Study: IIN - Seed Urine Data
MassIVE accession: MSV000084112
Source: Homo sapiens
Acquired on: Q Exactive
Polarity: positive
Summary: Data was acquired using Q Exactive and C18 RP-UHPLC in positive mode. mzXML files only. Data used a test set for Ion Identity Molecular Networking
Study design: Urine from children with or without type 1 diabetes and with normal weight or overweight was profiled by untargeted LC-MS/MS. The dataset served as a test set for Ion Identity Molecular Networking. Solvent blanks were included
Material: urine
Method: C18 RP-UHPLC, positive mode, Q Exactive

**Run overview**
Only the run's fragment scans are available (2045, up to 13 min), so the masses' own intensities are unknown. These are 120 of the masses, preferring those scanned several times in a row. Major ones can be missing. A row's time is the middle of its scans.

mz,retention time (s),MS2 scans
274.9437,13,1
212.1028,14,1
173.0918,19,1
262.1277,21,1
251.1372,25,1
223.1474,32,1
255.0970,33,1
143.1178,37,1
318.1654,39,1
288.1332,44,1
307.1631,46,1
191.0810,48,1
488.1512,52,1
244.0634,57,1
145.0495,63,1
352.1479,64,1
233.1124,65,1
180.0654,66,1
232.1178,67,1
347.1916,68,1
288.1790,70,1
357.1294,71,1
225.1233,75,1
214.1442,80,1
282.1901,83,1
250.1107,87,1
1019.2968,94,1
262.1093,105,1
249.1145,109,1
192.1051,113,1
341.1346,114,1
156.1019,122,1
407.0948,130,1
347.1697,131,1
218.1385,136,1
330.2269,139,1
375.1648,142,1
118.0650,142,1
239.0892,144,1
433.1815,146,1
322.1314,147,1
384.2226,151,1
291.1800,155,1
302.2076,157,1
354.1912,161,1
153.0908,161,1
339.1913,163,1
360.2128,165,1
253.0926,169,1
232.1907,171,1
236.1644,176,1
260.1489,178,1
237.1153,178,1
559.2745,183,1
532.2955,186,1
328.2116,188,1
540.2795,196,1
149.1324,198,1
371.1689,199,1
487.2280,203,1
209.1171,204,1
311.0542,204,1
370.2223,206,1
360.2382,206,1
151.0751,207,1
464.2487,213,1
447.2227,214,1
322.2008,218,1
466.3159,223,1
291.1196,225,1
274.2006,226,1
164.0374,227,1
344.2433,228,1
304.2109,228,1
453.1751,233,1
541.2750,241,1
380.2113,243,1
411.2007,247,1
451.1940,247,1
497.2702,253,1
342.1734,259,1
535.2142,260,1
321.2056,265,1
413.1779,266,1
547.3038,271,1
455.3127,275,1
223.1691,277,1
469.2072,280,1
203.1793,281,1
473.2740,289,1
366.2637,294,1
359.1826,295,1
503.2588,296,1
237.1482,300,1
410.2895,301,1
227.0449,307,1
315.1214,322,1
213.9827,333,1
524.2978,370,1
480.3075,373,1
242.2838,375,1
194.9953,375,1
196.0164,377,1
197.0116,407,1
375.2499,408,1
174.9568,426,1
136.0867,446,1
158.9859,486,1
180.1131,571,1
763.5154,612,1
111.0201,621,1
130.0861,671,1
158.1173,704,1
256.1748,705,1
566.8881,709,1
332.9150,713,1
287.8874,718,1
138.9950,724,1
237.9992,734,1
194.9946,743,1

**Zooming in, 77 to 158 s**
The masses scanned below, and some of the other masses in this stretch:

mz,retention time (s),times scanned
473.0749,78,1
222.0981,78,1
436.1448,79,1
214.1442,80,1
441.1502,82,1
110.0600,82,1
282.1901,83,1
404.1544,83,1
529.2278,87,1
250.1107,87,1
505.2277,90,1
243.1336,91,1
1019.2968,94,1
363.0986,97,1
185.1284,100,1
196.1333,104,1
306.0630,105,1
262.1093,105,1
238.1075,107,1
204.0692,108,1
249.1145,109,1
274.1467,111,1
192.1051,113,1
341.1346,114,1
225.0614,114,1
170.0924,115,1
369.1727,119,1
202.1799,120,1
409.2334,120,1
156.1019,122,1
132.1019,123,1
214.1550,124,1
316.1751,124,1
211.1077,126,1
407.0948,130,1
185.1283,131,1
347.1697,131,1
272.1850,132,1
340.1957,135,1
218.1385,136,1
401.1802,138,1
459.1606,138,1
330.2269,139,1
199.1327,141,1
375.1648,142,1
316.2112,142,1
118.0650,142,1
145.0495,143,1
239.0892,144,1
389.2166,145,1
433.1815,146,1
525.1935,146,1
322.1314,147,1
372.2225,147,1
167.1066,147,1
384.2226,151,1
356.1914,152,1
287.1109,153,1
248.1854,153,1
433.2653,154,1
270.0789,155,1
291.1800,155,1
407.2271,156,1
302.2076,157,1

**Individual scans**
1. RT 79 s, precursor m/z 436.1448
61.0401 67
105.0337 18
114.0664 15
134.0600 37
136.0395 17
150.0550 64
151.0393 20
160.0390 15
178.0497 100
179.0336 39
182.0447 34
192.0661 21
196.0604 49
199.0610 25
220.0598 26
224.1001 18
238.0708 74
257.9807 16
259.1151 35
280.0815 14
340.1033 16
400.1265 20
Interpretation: Ion C17H26NO12+, likely [M+H]+ of C17H25NO12; structure open.
Peaks:
- 340.1033 C15H18NO8+
- 238.0708 C11H12NO5+
- 220.0598 C11H10NO4+
- 199.0610 C9H11O5+
- 196.0604 C9H10NO4+
- 192.0661 C10H10NO3+
- 182.0447 C8H8NO4+
- 179.0336 C9H7O4+
- 178.0497 C9H8NO3+
- 160.0390 C9H6NO2+
- 151.0393 C8H7O3+
- 150.0550 C8H8NO2+
- 136.0395 C7H6NO2+
- 134.0600 C8H8NO+
- 105.0337 C7H5O+
Structure candidates for C17H25NO12 [M+H]+, most likely first:
- CC(=O)NC1C(O)CC(O)(C(=O)O)OC1C(OC(C)=O)C(COC(C)=O)OC(C)=O, p=27%
- CC(=O)NC1C(OC(C)=O)CC(O)(C(=O)O)OC1C(OC(C)=O)C(O)COC(C)=O, p=16%
- CC(=O)NC1C(OC(C)=O)CC(O)(C(=O)O)OC1C(O)C(COC(C)=O)OC(C)=O, p=3%
- other, p=54%

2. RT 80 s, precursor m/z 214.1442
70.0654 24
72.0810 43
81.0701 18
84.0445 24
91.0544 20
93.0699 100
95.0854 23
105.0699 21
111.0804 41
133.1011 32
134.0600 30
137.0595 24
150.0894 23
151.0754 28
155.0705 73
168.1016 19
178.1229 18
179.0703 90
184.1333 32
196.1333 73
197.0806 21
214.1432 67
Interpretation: Ion C11H20NO3+, likely [M+H]+ of C11H19NO3; structure open.
Peaks:
- 214.1432 C11H20NO3+ (precursor)
- 196.1333 C11H18NO2+ loss of H2O
- 184.1333 C10H18NO2+ loss of CH2O
- 178.1229 C11H16NO+ loss of 2 H2O
- 168.1016 C9H14NO2+ loss of C2H6O
- 155.0705 C8H11O3+ loss of C3H9N
- 151.0754 C9H11O2+
- 137.0595 C8H9O2+
- 134.0600 C8H8NO+
- 133.1011 C10H13+
- 111.0804 C7H11O+
- 105.0699 C8H9+
- 95.0854 C7H11+
- 93.0699 C7H9+
- 91.0544 C7H7+
- 84.0445 C4H6NO+
- 81.0701 C6H9+
- 72.0810 C4H10N+
- 70.0654 C4H8N+

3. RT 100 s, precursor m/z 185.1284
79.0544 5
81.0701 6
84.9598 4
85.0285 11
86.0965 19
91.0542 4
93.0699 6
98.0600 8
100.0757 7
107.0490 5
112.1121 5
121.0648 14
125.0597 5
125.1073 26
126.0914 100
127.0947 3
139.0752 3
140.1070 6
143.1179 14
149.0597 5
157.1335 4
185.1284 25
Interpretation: The ion is C9H17N2O2+.
Peaks:
- 185.1284 C9H17N2O2+ (precursor)
- 143.1179 C7H15N2O+ loss of C2H2O
- 140.1070 C8H14NO+ loss of CH3NO
- 126.0914 C7H12NO+ loss of C2H5NO
- 125.1073 C7H13N2+ loss of C2H4O2
- 125.0597 C7H9O2+ loss of C2H8N2
- 121.0648 C8H9O+
- 112.1121 C7H14N+ loss of C2H3NO2
- 107.0490 C7H7O+
- 100.0757 C5H10NO+ loss of C4H7NO
- 98.0600 C5H8NO+ loss of C4H9NO
- 93.0699 C7H9+ loss of C2H8N2O2
- 86.0965 C5H12N+ loss of C4H5NO2
- 85.0285 C4H5O2+
- 81.0701 C6H9+
- 79.0544 C6H7+

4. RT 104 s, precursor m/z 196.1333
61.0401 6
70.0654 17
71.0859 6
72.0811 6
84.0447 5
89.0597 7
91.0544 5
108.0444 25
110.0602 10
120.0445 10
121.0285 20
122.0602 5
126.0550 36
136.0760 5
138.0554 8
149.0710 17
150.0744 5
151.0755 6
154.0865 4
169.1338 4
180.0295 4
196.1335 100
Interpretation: The ion is C11H18NO2+.
Peaks:
- 196.1335 C11H18NO2+ (precursor)
- 154.0865 C8H12NO2+ loss of C3H6
- 151.0755 C9H11O2+ loss of C2H7N
- 138.0554 C7H8NO2+ loss of C4H10
- 136.0760 C8H10NO+ loss of C3H8O
- 126.0550 C6H8NO2+ loss of C5H10
- 122.0602 C7H8NO+ loss of C4H10O
- 110.0602 C6H8NO+ loss of C5H10O
- 108.0444 C6H6NO+ loss of C5H12O
- 91.0544 C7H7+
- 84.0447 C4H6NO+
- 72.0811 C4H10N+
- 71.0859 C5H11+
- 70.0654 C4H8N+

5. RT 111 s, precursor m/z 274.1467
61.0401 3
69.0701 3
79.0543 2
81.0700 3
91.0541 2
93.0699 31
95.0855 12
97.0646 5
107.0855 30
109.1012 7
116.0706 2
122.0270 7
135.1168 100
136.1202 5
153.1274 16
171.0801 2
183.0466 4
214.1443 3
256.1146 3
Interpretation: The ion is C13H24NO3S+.
Peaks:
- 153.1274 C10H17O+
- 135.1168 C10H15+
- 122.0270 C3H8NO2S+
- 109.1012 C8H13+
- 107.0855 C8H11+
- 97.0646 C6H9O+
- 95.0855 C7H11+
- 93.0699 C7H9+

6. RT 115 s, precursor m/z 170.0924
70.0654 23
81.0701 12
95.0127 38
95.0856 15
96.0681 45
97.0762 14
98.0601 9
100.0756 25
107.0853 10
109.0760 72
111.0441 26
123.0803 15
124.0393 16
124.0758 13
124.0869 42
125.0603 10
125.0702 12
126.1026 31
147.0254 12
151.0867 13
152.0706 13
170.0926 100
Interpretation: Ion C7H12N3O2+, likely [M+H]+ of C7H11N3O2; structure open.
Peaks:
- 170.0926 C7H12N3O2+ (precursor)
- 126.1026 C6H12N3+ loss of CO2
- 125.0702 C6H9N2O+ loss of CH3NO
- 124.0869 C6H10N3+ loss of CH2O2
- 124.0393 C6H6NO2+ loss of CH6N2
- 111.0441 C6H7O2+ loss of CH5N3
- 109.0760 C6H9N2+ loss of CH3NO2
- 100.0756 C5H10NO+ loss of C2H2N2O
- 98.0601 C5H8NO+ loss of C2H4N2O
- 97.0762 C5H9N2+ loss of C2H3NO2
- 95.0127 C5H3O2+ loss of C2H9N3
- 81.0701 C6H9+ loss of CH3N3O2
- 70.0654 C4H8N+
Structure candidates for C7H11N3O2 [M+H]+, most likely first:
- 3-methylhistidine, Cn1cncc1CC(N)C(=O)O, p=43%
- 1-Methyl-L-histidine, Cn1cnc(CC(N)C(=O)O)c1, p=11%
- other, p=46%

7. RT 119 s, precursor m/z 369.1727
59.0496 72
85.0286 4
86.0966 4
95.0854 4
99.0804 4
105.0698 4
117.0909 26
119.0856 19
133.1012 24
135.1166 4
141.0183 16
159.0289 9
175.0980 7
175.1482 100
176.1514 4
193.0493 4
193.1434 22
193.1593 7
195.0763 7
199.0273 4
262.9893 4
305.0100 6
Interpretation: Small ions: 159.0289 C6H7O5+, 141.0183 C6H5O4+, 133.1012 C10H13+, 119.0856 C9H11+, 117.0909 C6H13O2+, 59.0496 C3H7O+. No formula scored well. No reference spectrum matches.

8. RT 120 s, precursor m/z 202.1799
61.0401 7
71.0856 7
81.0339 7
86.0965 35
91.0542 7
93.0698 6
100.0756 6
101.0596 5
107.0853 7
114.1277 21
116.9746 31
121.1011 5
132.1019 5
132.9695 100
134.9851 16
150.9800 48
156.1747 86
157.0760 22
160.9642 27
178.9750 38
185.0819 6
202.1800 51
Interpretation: Ion C11H24NO2+, likely [M+H]+ of C11H23NO2; structure open. Some main peaks are unassigned, so the spectrum may be mixed.

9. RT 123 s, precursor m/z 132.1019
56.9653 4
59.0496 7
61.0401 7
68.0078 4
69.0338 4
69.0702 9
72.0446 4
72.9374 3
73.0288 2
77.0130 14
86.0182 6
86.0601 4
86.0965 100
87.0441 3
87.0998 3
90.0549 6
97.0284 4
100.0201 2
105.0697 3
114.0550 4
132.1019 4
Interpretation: Ion C6H14NO2+, likely [M+H]+ of C6H13NO2; structure open.
Peaks:
- 132.1019 C6H14NO2+ (precursor)
- 90.0549 C3H8NO2+ loss of C3H6
- 86.0965 C5H12N+ loss of CH2O2
- 72.0446 C3H6NO+ loss of C3H8O
- 69.0702 C5H9+ loss of CH5NO2
- 69.0338 C4H5O+
- 59.0496 C3H7O+ loss of C3H7NO
Structure candidates for C6H13NO2 [M+H]+, most likely first:
- Leucine, CC(C)CC(N)C(=O)O, p=4%
- Norleucine, CCCCC(N)C(=O)O, p=3%
- Isoleucine, CCC(C)C(N)C(=O)O, p=3%
- other, p=90%

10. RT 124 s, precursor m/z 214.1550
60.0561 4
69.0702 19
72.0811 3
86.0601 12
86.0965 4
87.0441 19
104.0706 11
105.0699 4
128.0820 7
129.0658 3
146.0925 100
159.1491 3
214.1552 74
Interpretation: Ion C10H20N3O2+, likely [M+H]+ of C10H19N3O2; structure open.
Peaks:
- 214.1552 C10H20N3O2+ (precursor)
- 146.0925 C5H12N3O2+ loss of C5H8
- 128.0820 C5H10N3O+ loss of C5H10O
- 105.0699 C8H9+
- 104.0706 C4H10NO2+
- 87.0441 C4H7O2+
- 86.0965 C5H12N+
- 86.0601 C4H8NO+
- 69.0702 C5H9+
Structure candidates for C10H19N3O2 [M+H]+, most likely first:
- CC(C)=CCNC(N)=NCCCC(=O)O, p=21%
- N-(3-carboxypropyl)-N-(3-methyl-2-butenyl) guanidine, CC(C)=CCN(CCCC(=O)O)C(=N)N, p=10%
- CC(C)=CCOC(=O)CCCN=C(N)N (in silico), p=6%
- other, p=63%

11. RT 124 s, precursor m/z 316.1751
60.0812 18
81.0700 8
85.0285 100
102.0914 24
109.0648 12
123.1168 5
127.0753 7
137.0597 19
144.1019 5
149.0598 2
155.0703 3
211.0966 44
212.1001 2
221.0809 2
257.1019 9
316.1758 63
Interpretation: acylcarnitine; CAR 8:2;O2; C15H25NO6; [M+H]+.
Peaks:
- 316.1758 C15H26NO6+ (precursor)
- 257.1019 C12H17O6+ loss of C3H9N
- 211.0966 C11H15O4+
- 144.1019 C7H14NO2+
- 137.0597 C8H9O2+
- 127.0753 C7H11O2+
- 123.1168 C9H15+
- 109.0648 C7H9O+
- 102.0914 C5H12NO+
- 85.0285 C4H5O2+
- 81.0700 C6H9+
- 60.0812 C3H10N+

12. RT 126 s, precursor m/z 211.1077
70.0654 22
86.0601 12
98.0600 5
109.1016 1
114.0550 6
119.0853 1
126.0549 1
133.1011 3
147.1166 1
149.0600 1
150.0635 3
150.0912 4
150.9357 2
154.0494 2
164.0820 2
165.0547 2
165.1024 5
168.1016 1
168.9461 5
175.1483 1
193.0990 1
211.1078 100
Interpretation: Ion C10H15N2O3+, likely [M+H]+ of C10H14N2O3; structure open.
Peaks:
- 211.1078 C10H15N2O3+ (precursor)
- 168.1016 C9H14NO2+ loss of HNCO
- 165.1024 C9H13N2O+ loss of CH2O2
- 165.0547 C9H9O3+ loss of CH6N2
- 154.0494 C7H8NO3+ loss of C3H7N
- 150.0912 C9H12NO+ loss of CH3NO2
- 149.0600 C9H9O2+ loss of CH6N2O
- 126.0549 C6H8NO2+ loss of C4H7NO
- 119.0853 C9H11+ loss of CH4N2O3
- 114.0550 C5H8NO2+ loss of C5H7NO
- 109.1016 C8H13+
- 98.0600 C5H8NO+
- 86.0601 C4H8NO+
- 70.0654 C4H8N+
Structure candidates for C10H14N2O3 [M+H]+, most likely first:
- Cyclic-Pro-hyp, O=C1C2CC(O)CN2C(=O)C2CCCN12, p=26%
- Pelopurin A, O=C1C2CCCN2C(=O)C2(O)CCCN12, p=4%
- C=CCC1C(=O)N2CCCC2C(=O)N1O, p=3%
- other, p=67%

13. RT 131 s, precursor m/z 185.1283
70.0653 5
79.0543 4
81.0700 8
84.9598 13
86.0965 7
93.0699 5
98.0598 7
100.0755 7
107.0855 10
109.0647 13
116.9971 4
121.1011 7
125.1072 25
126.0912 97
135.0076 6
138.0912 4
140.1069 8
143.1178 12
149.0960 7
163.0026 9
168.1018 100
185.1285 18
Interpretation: The ion is C9H17N2O2+.
Peaks:
- 185.1285 C9H17N2O2+ (precursor)
- 168.1018 C9H14NO2+ loss of NH3
- 143.1178 C7H15N2O+ loss of C2H2O
- 140.1069 C8H14NO+ loss of CH3NO
- 126.0912 C7H12NO+ loss of C2H5NO
- 125.1072 C7H13N2+ loss of C2H4O2
- 109.0647 C7H9O+ loss of C2H8N2O
- 107.0855 C8H11+ loss of CH6N2O2
- 100.0755 C5H10NO+ loss of C4H7NO
- 98.0598 C5H8NO+ loss of C4H9NO
- 93.0699 C7H9+ loss of C2H8N2O2
- 86.0965 C5H12N+ loss of C4H5NO2
- 81.0700 C6H9+
- 70.0653 C4H8N+

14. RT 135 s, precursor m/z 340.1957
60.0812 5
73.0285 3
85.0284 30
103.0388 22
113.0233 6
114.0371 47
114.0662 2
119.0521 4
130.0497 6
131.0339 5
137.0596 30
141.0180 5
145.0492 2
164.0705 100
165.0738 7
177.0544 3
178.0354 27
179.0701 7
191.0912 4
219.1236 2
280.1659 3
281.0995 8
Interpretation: The ion is C14H30NO8+. This scan alone may not settle the call.
Peaks:
- 179.0701 C10H11O3+
- 178.0354 C5H8NO6+
- 164.0705 C9H10NO2+
- 141.0180 C6H5O4+
- 137.0596 C8H9O2+
- 131.0339 C5H7O4+
- 113.0233 C5H5O3+
- 103.0388 C4H7O3+
- 85.0284 C4H5O2+

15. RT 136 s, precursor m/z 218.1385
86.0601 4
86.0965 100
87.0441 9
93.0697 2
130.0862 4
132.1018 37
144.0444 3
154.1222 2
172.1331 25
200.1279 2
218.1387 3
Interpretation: The ion is C10H20NO4+. Likely class: Carboxylic acids and derivatives.
Peaks:
- 218.1387 C10H20NO4+ (precursor)
- 172.1331 C9H18NO2+ loss of CH2O2
- 132.1018 C6H14NO2+ loss of C4H6O2
- 87.0441 C4H7O2+
- 86.0965 C5H12N+
- 86.0601 C4H8NO+

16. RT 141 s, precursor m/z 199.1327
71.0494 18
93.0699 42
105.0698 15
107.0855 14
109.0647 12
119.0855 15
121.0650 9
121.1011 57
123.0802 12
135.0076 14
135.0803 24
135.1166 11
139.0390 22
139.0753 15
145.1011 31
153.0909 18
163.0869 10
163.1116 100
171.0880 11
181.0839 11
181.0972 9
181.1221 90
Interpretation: The ion is C11H19O3+.
Peaks:
- 181.1221 C11H17O2+ loss of H2O
- 163.1116 C11H15O+ loss of 2 H2O
- 153.0909 C9H13O2+ loss of C2H6O
- 145.1011 C11H13+ loss of 3 H2O
- 139.0753 C8H11O2+ loss of C3H8O
- 135.1166 C10H15+ loss of CH2O2 + H2O
- 135.0803 C9H11O+
- 123.0802 C8H11O+ loss of C3H8O2
- 121.1011 C9H13+ loss of C2H6O3
- 121.0650 C8H9O+
- 119.0855 C9H11+
- 109.0647 C7H9O+ loss of C4H10O2
- 107.0855 C8H11+ loss of C3H8O3
- 105.0698 C8H9+
- 93.0699 C7H9+
- 71.0494 C4H7O+

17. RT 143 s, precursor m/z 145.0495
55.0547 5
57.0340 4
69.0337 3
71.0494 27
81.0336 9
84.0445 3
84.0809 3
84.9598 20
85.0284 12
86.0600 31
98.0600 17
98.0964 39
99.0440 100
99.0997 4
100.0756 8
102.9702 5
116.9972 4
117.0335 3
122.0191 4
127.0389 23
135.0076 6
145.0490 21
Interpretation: The ion is C6H9O4+.
Peaks:
- 145.0490 C6H9O4+ (precursor)
- 127.0389 C6H7O3+ loss of H2O
- 99.0440 C5H7O2+ loss of CH2O2
- 85.0284 C4H5O2+ loss of C2H4O2
- 81.0336 C5H5O+ loss of CH2O2 + H2O
- 71.0494 C4H7O+ loss of C2H2O3
- 57.0340 C3H5O+ loss of C3H4O3
- 55.0547 C4H7+ loss of C2H2O4

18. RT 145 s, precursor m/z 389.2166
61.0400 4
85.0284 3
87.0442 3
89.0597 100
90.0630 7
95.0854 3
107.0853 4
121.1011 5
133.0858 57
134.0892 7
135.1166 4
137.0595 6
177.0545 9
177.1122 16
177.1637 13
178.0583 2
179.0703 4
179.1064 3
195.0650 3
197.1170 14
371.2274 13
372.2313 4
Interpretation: Ion C19H33O8+, likely [M+H]+ of C19H32O8; structure open.
Peaks:
- 197.1170 C11H17O3+
- 179.0703 C10H11O3+
- 177.1637 C13H21+
- 177.1122 C8H17O4+
- 177.0545 C10H9O3+
- 137.0595 C8H9O2+
- 135.1166 C10H15+
- 133.0858 C6H13O3+
- 121.1011 C9H13+
- 89.0597 C4H9O2+

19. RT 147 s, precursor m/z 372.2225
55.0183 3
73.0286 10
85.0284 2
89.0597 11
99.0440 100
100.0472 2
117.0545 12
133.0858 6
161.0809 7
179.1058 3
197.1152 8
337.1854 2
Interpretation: Ion C15H34NO9+, likely [M+NH4]+ of C15H30O9; structure open.
Peaks:
- 161.0809 C7H13O4+
- 133.0858 C6H13O3+
- 117.0545 C5H9O3+
- 99.0440 C5H7O2+
- 89.0597 C4H9O2+
- 73.0286 C3H5O2+

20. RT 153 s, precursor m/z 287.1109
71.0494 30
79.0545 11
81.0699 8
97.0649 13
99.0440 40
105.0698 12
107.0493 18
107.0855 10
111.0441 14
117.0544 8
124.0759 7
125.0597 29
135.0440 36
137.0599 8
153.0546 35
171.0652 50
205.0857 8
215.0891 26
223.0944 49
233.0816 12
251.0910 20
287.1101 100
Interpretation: Neutral losses: 2 H2O to 251.0910, CH2O2 + H2O to 223.0944. Small ions: 171.0652 C8H11O4+, 153.0546 C8H9O3+, 125.0597 C7H9O2+, 124.0759 C7H10NO+, 117.0544 C5H9O3+, 111.0441 C6H7O2+, 107.0855 C8H11+, 107.0493 C7H7O+, 105.0698 C8H9+, 99.0440 C5H7O2+, 97.0649 C6H9O+, 81.0699 C6H9+, 79.0545 C6H7+, 71.0494 C4H7O+. No formula scored well. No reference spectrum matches.

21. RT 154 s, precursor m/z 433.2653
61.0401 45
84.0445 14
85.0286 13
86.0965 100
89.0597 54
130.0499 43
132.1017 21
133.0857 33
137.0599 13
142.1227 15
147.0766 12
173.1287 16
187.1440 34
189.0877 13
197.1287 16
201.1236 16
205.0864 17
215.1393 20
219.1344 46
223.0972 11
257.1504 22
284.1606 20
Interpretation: Ion C19H37N4O7+, likely [M+H]+ of C19H36N4O7; structure open.
Peaks:
- 284.1606 C13H22N3O4+
- 257.1504 C12H21N2O4+
- 219.1344 C9H19N2O4+
- 215.1393 C10H19N2O3+
- 205.0864 C12H13O3+
- 201.1236 C9H17N2O3+
- 197.1287 C10H17N2O2+
- 189.0877 C7H13N2O4+
- 187.1440 C9H19N2O2+
- 173.1287 C8H17N2O2+
- 147.0766 C5H11N2O3+
- 142.1227 C8H16NO+
- 137.0599 C8H9O2+
- 133.0857 C6H13O3+
- 132.1017 C6H14NO2+
- 130.0499 C5H8NO3+
- 89.0597 C4H9O2+
- 86.0965 C5H12N+
- 85.0286 C4H5O2+
- 84.0445 C4H6NO+

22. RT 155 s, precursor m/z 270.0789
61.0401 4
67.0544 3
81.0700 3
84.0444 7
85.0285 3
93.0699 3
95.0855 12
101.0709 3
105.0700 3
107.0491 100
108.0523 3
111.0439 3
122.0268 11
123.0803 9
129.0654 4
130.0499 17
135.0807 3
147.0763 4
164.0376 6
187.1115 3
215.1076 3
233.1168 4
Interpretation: Ion C12H16NO4S+, likely [M+H]+ of C12H15NO4S; structure open. Likely class: Carboxylic acids and derivatives.
Peaks:
- 164.0376 C5H10NO3S+
- 130.0499 C5H8NO3+
- 123.0803 C8H11O+
- 122.0268 C3H8NO2S+
- 107.0491 C7H7O+
- 95.0855 C7H11+
- 84.0444 C4H6NO+

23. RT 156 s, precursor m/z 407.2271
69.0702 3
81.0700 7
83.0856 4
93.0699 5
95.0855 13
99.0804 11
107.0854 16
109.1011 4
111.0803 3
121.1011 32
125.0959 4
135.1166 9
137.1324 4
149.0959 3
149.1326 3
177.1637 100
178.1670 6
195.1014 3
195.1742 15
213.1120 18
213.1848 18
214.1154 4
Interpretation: Ion C19H35O9+, likely [M+H]+ of C19H34O9; structure open.
Peaks:
- 213.1848 C13H25O2+
- 213.1120 C11H17O4+
- 195.1742 C13H23O+
- 177.1637 C13H21+
- 137.1324 C10H17+
- 135.1166 C10H15+
- 121.1011 C9H13+
- 107.0854 C8H11+
- 99.0804 C6H11O+
- 95.0855 C7H11+
- 93.0699 C7H9+
- 81.0700 C6H9+

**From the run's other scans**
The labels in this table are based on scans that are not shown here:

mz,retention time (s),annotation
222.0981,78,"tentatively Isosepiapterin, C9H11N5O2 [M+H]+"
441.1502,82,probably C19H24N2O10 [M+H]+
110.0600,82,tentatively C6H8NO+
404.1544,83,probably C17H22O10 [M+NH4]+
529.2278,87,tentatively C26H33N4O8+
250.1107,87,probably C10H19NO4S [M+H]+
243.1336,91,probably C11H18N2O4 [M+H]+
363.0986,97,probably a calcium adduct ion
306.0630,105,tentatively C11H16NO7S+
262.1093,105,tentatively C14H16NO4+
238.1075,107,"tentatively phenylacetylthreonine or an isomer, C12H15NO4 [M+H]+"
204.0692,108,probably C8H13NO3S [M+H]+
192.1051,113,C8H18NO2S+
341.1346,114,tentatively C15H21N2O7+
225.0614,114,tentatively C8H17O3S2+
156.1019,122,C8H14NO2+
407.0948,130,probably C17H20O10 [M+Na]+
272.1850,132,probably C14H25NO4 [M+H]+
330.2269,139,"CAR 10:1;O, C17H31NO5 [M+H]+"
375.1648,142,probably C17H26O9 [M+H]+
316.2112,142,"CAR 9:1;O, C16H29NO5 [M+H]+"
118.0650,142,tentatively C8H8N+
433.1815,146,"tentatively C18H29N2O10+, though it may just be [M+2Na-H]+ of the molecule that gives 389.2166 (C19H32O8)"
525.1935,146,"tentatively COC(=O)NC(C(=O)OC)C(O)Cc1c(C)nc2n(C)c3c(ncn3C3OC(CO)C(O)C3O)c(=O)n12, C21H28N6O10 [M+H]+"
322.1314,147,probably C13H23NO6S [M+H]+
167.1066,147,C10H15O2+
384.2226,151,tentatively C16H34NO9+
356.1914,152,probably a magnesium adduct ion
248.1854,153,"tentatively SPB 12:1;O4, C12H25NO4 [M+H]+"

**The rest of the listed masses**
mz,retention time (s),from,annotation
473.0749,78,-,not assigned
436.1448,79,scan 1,probably C17H25NO12 [M+H]+
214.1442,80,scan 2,probably C11H19NO3 [M+H]+
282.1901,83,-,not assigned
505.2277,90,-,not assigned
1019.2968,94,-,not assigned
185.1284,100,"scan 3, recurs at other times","C9H17N2O2+ (perhaps background, or a peak's tail)"
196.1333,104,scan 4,C11H18NO2+
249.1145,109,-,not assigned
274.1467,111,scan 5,C13H24NO3S+
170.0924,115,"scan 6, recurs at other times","probably C7H11N3O2 [M+H]+ (perhaps background, or a peak's tail)"
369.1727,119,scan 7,not assigned
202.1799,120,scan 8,probably C11H23NO2 [M+H]+ (the spectrum may be mixed)
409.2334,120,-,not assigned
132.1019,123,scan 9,probably C6H13NO2 [M+H]+
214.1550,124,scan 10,probably C10H19N3O2 [M+H]+
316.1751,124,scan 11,"CAR 8:2;O2, C15H25NO6 [M+H]+"
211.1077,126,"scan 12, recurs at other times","probably C10H14N2O3 [M+H]+ (perhaps background, or a peak's tail)"
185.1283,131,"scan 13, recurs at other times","C9H17N2O2+ (perhaps background, or a peak's tail)"
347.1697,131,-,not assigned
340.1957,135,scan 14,probably C14H30NO8+
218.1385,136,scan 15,C10H20NO4+
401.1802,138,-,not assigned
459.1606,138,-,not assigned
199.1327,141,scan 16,C11H19O3+
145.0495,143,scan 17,C6H9O4+
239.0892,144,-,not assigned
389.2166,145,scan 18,probably C19H32O8 [M+H]+
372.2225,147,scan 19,probably C15H30O9 [M+NH4]+
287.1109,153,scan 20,not assigned
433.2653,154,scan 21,probably C19H36N4O7 [M+H]+
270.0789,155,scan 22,probably C12H15NO4S [M+H]+
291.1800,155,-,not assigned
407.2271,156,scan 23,probably C19H34O9 [M+H]+
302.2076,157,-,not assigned